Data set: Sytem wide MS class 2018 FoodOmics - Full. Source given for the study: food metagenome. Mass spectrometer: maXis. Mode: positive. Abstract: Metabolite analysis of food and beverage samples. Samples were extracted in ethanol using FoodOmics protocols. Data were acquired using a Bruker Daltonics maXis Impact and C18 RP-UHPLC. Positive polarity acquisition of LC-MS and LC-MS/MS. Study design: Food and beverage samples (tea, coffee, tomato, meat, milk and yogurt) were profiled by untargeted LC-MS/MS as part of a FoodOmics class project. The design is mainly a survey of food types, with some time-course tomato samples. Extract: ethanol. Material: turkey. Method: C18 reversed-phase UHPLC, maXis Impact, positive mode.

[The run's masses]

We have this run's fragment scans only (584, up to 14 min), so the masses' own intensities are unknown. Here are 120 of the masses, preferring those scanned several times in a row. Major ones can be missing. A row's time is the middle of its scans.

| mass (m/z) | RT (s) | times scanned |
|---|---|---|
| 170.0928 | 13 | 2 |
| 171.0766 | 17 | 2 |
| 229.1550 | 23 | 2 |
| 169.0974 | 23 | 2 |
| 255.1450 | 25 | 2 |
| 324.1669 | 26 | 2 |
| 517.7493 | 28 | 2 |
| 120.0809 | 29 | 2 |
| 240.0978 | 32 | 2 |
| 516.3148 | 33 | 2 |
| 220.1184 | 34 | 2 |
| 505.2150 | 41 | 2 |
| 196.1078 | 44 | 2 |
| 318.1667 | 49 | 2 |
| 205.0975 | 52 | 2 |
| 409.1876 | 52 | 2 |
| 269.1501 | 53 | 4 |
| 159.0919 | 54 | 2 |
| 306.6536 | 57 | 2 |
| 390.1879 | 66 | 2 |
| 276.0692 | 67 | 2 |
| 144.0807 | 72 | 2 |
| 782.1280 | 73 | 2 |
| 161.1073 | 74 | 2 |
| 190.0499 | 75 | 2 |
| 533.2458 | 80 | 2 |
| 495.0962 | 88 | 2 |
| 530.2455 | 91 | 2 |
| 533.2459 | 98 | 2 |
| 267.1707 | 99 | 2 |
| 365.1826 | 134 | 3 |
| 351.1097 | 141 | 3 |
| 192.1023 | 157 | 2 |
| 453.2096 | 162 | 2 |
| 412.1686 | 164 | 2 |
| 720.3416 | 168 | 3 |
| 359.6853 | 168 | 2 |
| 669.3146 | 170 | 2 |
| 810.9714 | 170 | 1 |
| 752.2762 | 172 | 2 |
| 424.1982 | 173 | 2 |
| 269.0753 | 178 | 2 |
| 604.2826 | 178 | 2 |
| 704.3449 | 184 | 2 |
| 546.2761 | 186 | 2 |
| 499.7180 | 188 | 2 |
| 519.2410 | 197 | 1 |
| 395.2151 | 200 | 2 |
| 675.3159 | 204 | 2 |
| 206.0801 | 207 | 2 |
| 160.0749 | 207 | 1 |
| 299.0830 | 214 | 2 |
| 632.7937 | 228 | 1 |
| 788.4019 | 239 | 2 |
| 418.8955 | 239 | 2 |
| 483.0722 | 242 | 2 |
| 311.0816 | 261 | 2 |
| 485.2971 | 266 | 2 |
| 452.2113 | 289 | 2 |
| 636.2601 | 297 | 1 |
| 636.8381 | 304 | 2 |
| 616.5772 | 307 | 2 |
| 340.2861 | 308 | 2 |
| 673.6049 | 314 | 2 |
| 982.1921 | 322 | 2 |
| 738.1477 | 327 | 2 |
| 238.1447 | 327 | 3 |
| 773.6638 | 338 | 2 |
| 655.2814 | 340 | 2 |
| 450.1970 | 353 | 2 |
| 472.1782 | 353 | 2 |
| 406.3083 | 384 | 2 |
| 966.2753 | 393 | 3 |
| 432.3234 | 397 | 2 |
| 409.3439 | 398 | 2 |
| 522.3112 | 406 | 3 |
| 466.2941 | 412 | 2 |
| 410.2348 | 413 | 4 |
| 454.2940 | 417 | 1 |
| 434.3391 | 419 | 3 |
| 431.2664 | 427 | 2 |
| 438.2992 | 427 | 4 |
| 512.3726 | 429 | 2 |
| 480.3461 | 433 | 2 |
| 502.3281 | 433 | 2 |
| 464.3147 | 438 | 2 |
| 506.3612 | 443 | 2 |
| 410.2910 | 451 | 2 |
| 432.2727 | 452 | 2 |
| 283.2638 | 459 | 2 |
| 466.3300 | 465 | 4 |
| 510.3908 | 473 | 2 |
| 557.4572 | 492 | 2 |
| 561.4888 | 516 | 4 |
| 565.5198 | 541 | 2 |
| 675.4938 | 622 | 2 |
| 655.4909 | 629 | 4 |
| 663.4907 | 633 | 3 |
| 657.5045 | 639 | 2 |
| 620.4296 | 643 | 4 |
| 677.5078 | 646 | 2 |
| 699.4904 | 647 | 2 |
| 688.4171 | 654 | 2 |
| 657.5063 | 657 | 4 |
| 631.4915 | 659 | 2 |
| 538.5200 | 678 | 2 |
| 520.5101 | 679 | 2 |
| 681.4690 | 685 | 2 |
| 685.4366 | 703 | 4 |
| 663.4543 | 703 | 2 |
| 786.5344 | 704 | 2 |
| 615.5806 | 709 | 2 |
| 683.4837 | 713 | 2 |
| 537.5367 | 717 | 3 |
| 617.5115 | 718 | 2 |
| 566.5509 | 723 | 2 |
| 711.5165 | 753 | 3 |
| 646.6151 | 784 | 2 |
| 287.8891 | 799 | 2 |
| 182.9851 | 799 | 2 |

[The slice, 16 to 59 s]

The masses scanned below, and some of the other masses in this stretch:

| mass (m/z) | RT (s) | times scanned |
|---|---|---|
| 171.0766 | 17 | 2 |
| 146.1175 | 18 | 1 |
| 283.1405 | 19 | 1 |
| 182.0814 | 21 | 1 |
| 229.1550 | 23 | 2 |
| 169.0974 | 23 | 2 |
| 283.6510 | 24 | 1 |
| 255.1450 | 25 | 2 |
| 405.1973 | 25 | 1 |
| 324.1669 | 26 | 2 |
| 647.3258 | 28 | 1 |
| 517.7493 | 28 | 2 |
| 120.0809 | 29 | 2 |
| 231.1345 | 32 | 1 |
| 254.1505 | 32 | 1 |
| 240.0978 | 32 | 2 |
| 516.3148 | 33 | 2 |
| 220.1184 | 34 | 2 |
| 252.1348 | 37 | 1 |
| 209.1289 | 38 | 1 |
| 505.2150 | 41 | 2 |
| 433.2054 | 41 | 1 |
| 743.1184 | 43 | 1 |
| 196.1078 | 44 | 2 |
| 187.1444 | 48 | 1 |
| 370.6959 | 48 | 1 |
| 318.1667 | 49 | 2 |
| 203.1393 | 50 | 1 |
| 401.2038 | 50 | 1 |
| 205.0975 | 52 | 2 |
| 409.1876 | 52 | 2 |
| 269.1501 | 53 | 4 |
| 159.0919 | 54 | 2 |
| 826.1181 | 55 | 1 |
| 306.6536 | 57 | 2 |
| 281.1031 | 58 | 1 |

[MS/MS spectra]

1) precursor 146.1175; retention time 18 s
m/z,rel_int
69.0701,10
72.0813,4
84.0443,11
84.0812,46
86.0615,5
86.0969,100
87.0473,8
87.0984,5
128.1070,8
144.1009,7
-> Assigned ions: 128.1070 C7H14NO+, 86.0969 C5H12N+, 84.0812 C5H10N+, 84.0443 C4H6NO+, 72.0813 C4H10N+, 69.0701 C5H9+. Ion formula C7H16NO2+; adduct and structure open. (p = 0.99)

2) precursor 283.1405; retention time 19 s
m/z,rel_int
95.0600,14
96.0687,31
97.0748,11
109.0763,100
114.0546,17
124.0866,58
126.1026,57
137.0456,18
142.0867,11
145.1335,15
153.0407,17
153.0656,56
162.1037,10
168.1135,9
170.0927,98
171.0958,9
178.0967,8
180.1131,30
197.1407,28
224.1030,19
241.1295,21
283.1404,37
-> Ion formula C12H19N4O4+; adduct and structure open. (p = 1.00) Likely class: Peptidomimetics.

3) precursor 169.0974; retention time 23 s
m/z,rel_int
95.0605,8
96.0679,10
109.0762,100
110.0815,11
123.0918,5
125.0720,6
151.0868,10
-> Assigned ions: 151.0868 C8H11N2O+, 125.0720 C6H9N2O+, 123.0918 C7H11N2+, 109.0762 C6H9N2+, 95.0605 C5H7N2+. Likely formula C8H12N2O2 ([M+H]+, ion C8H13N2O2+). (p = 0.88)

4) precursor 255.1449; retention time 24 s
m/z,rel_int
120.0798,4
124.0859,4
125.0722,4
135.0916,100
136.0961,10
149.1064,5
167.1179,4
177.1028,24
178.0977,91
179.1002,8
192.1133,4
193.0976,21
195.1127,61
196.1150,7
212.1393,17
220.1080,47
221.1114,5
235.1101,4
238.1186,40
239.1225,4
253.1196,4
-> Fragment formulas: 178.0977 C9H12N3O+, 135.0916 C8H11N2+. Formula only (level 4): C11H18N4O3, [M+H]+.

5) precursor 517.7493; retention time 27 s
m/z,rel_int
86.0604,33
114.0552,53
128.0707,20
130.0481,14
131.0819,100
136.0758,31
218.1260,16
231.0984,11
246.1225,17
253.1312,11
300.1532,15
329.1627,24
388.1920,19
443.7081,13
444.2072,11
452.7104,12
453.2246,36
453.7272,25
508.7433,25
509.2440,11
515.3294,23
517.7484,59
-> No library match. No formula scored well. Low-mass fragments fit 114.0552 C5H8NO2+, 86.0604 C4H8NO+.

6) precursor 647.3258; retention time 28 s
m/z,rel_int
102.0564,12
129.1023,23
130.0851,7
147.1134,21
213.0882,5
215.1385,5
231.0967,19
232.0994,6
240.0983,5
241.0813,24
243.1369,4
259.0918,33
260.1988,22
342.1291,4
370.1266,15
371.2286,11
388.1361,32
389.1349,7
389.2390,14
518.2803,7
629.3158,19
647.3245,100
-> Assigned product ions: 388.1361 C15H22N3O9+, 259.0918 C10H15N2O6+, 241.0813 C10H13N2O5+. Ion formula probably C27H47N6O12+. (p = 0.73).
Structure candidates for C27H46N6O12 [M+H]+, most likely first: CC(C)CC(NC(=O)C(CCC(=O)O)NC(=O)C(CCC(=O)O)NC(=O)C(N)CCC(=O)O)C(=O)NC(CCCCN)C(=O)O: 0.34; CCCCC(N)C(=O)NC(CCC(=O)O)C(=O)NC(CCC(=O)O)C(=O)NC(CCC(=O)O)C(=O)NC(CCCCN)C(=O)O: 0.16; CCC(C)C(NC(=O)C(CCC(=O)O)NC(=O)C(CCC(=O)O)NC(=O)CCC(N)C(=O)O)C(=O)NC(CCCCN)C(=O)O (in silico): 0.04; other: 0.46

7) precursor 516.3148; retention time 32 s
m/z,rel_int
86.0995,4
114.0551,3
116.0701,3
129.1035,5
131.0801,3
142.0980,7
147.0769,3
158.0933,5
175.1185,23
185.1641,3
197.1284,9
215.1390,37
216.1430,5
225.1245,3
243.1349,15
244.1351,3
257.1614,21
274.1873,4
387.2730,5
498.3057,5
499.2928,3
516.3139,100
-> Likely formula C22H41N7O7 ([M+H]+, ion C22H42N7O7+). (p = 0.93)

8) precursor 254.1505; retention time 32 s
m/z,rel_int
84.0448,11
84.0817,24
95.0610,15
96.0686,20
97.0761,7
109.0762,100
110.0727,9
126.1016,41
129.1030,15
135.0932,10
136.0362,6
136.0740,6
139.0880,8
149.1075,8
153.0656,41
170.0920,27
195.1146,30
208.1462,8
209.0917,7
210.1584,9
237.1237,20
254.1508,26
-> Assigned product ions: 153.0656 C7H9N2O2+, 109.0762 C6H9N2+. Likely formula C12H19N3O3 ([M+H]+, ion C12H20N3O3+). (p = 0.94).
Structure candidates for C12H19N3O3 [M+H]+, most likely first: CCCCC(=O)NC(Cc1cncn1C)C(=O)O (in silico): 0.17; CC(C)CC(=O)NC(Cc1cncn1C)C(=O)O (in silico): 0.07; other: 0.76

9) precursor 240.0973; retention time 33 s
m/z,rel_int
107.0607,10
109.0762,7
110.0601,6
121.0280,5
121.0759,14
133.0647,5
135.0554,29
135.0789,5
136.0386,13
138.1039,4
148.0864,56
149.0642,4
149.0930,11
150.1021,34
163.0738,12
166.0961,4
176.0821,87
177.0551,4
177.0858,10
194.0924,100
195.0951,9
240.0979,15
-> Fragments: 194.0924 C9H12N3O2+, 176.0821 C9H10N3O+. Likely formula C10H13N3O4 ([M+H]+, ion C10H14N3O4+). (p = 0.94) Likely class: Carboxylic acids and derivatives.

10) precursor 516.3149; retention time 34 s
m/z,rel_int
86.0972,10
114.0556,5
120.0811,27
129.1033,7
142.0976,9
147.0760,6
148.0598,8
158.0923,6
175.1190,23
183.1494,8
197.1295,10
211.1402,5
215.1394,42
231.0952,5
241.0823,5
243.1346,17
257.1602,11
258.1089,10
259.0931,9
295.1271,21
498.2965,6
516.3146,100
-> Likely formula C22H41N7O7 ([M+H]+, ion C22H42N7O7+). This scan alone may not settle the call. (p = 0.88)

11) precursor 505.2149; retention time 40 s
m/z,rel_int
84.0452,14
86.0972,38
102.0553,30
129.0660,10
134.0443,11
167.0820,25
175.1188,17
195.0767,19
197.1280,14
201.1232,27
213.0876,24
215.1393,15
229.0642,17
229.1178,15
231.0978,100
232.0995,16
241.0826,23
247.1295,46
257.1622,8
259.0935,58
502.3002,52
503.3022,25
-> Fragment formulas: 259.0935 C10H15N2O6+, 247.1295 C10H19N2O5+, 231.0978 C9H15N2O5+. Likely formula C20H32N4O11 ([M+H]+, ion C20H33N4O11+). (p = 0.98).
Structure candidates for C20H32N4O11 [M+H]+, most likely first: CC(C)CC(NC(=O)C(CCC(=O)O)NC(=O)C(N)CCC(=O)O)C(=O)NC(CC(=O)O)C(=O)O (in silico): 0.14; CCC(C)C(NC(=O)C(CCC(=O)O)NC(=O)C(N)CCC(=O)O)C(=O)NC(CC(=O)O)C(=O)O (in silico): 0.06; other: 0.80

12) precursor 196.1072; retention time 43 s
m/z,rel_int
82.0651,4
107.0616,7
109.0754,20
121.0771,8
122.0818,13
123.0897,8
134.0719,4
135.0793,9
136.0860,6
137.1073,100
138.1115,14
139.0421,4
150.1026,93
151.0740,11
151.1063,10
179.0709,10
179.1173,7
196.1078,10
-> Peaks explained: 150.1026 C8H12N3+, 137.1073 C8H13N2+, 136.0860 C7H10N3+, 109.0754 C6H9N2+. Ion formula probably C9H14N3O2+. (p = 0.63)

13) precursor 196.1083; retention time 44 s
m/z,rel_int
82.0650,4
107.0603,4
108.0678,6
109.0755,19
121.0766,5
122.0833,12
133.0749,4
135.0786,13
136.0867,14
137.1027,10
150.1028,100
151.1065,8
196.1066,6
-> Assigned product ions: 150.1028 C8H12N3+, 109.0755 C6H9N2+. Likely formula C9H13N3O2 ([M+H]+, ion C9H14N3O2+). (p = 0.96)

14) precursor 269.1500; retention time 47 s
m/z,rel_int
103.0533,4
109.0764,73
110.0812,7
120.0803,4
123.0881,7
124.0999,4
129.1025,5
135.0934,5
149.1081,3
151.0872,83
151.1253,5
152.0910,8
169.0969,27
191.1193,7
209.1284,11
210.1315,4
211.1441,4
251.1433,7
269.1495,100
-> Likely formula C13H20N2O4 ([M+H]+, ion C13H21N2O4+). This scan alone may not settle the call. (p = 0.92)

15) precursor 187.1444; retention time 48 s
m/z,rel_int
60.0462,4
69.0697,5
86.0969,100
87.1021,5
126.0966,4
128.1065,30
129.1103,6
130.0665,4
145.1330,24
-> Neutral losses: C2H2O (ketene) to 145.1330. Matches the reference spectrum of N-(5-acetamidopentyl)acetamide. Formula C9H18N2O2, ion [M+H]+, structure CC(=O)NCCCCCNC(C)=O.

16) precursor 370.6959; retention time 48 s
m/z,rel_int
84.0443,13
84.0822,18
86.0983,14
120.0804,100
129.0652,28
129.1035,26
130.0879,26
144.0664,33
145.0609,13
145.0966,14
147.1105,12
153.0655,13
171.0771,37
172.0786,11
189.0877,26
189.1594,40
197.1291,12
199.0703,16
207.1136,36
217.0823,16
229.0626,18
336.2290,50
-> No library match. No formula scored well. Low-mass fragments fit 145.0966 C6H13N2O2+, 144.0664 C6H10NO3+, 129.0652 C5H9N2O2+, 120.0804 C8H10N+, 84.0443 C4H6NO+.

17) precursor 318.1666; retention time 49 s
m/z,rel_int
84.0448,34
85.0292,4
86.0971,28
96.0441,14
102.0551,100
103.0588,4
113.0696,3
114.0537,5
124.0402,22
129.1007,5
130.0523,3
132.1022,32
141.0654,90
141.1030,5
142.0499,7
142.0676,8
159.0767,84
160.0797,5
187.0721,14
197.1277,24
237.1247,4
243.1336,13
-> Peaks explained: 159.0767 C6H11N2O3+, 141.0654 C6H9N2O2+, 102.0551 C4H8NO2+. Likely formula C13H23N3O6 ([M+H]+, ion C13H24N3O6+). (p = 0.99).
Structure candidates for C13H23N3O6 [M+H]+, most likely first: Gly-Glu-Leu, CC(C)CC(NC(=O)C(CCC(=O)O)NC(=O)CN)C(=O)O: 0.12; Gly-Glu-Ile, CCC(C)C(NC(=O)C(CCC(=O)O)NC(=O)CN)C(=O)O: 0.08; other: 0.80

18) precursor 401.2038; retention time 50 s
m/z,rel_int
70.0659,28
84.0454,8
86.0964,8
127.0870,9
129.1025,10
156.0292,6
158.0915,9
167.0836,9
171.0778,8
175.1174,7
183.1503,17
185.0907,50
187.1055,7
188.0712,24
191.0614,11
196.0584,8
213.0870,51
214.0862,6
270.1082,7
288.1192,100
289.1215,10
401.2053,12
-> Fragments: 288.1192 C11H18N3O6+, 213.0870 C9H13N2O4+, 188.0712 C11H10NO2+, 70.0659 C4H8N+. Likely formula C17H28N4O7 ([M+H]+, ion C17H29N4O7+). (p = 0.96)

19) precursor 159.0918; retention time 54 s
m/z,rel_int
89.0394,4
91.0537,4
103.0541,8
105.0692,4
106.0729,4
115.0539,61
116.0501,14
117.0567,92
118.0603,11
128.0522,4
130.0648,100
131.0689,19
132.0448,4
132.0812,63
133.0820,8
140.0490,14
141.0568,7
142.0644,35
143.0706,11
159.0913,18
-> Ion formula C10H11N2+; adduct and structure open. (p = 1.00)

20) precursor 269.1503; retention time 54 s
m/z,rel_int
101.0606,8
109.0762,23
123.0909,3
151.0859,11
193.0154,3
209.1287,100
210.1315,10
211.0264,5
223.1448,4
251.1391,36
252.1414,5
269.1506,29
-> Fragment formulas: 251.1391 C13H19N2O3+, 209.1287 C11H17N2O2+, 109.0762 C6H9N2+. Likely formula C13H20N2O4 ([M+H]+, ion C13H21N2O4+). (p = 0.98)

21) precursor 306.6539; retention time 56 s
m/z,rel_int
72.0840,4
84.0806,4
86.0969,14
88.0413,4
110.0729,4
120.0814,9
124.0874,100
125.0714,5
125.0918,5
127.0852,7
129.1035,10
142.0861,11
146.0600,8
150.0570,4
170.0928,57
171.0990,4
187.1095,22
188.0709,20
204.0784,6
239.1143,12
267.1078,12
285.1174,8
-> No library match. No formula scored well. Low-mass fragments fit 86.0969 C5H12N+.

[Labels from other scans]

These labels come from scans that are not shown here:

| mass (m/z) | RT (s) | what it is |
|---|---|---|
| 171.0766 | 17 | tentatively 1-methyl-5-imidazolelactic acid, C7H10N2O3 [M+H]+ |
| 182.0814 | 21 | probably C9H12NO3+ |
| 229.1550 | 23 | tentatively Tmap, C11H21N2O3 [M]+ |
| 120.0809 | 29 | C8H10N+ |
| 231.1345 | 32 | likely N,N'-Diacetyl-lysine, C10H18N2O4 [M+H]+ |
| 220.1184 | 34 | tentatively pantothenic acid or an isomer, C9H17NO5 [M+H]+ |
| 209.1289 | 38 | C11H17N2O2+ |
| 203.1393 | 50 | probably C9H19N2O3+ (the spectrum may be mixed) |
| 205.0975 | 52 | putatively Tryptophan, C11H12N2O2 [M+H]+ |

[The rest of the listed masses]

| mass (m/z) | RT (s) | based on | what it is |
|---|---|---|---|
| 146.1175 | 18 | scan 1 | C7H16NO2+ |
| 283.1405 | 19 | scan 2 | C12H19N4O4+ |
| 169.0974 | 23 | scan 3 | probably C8H12N2O2 [M+H]+ |
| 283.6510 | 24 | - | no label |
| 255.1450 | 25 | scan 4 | probably C11H18N4O3 [M+H]+ |
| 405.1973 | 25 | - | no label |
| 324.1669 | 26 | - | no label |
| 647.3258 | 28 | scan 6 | tentatively C27H47N6O12+ |
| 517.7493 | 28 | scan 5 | no label |
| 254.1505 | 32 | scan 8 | probably C12H19N3O3 [M+H]+ |
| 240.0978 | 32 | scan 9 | probably C10H13N3O4 [M+H]+ |
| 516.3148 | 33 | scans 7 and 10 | probably C22H41N7O7 [M+H]+ |
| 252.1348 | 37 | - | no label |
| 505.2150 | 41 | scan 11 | probably C20H32N4O11 [M+H]+ |
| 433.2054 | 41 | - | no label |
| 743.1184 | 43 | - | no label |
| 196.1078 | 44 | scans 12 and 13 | probably C9H13N3O2 [M+H]+ |
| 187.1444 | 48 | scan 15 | putatively N-(5-acetamidopentyl)acetamide, C9H18N2O2 [M+H]+ |
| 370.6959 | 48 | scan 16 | no label |
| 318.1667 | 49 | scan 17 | probably C13H23N3O6 [M+H]+ |
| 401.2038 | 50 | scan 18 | probably C17H28N4O7 [M+H]+ |
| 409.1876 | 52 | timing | probably [2M+H]+ of the molecule that gives 205.0975 (putatively Tryptophan) |
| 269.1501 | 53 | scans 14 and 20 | probably C13H20N2O4 [M+H]+ |
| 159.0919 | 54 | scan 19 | C10H11N2+ |
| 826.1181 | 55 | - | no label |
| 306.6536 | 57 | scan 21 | no label |
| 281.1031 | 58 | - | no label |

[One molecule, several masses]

- At 52 s, 2 masses probably come from one molecule, putatively Tryptophan (C11H12N2O2): 205.0975 [M+H]+ and 409.1876 [2M+H]+.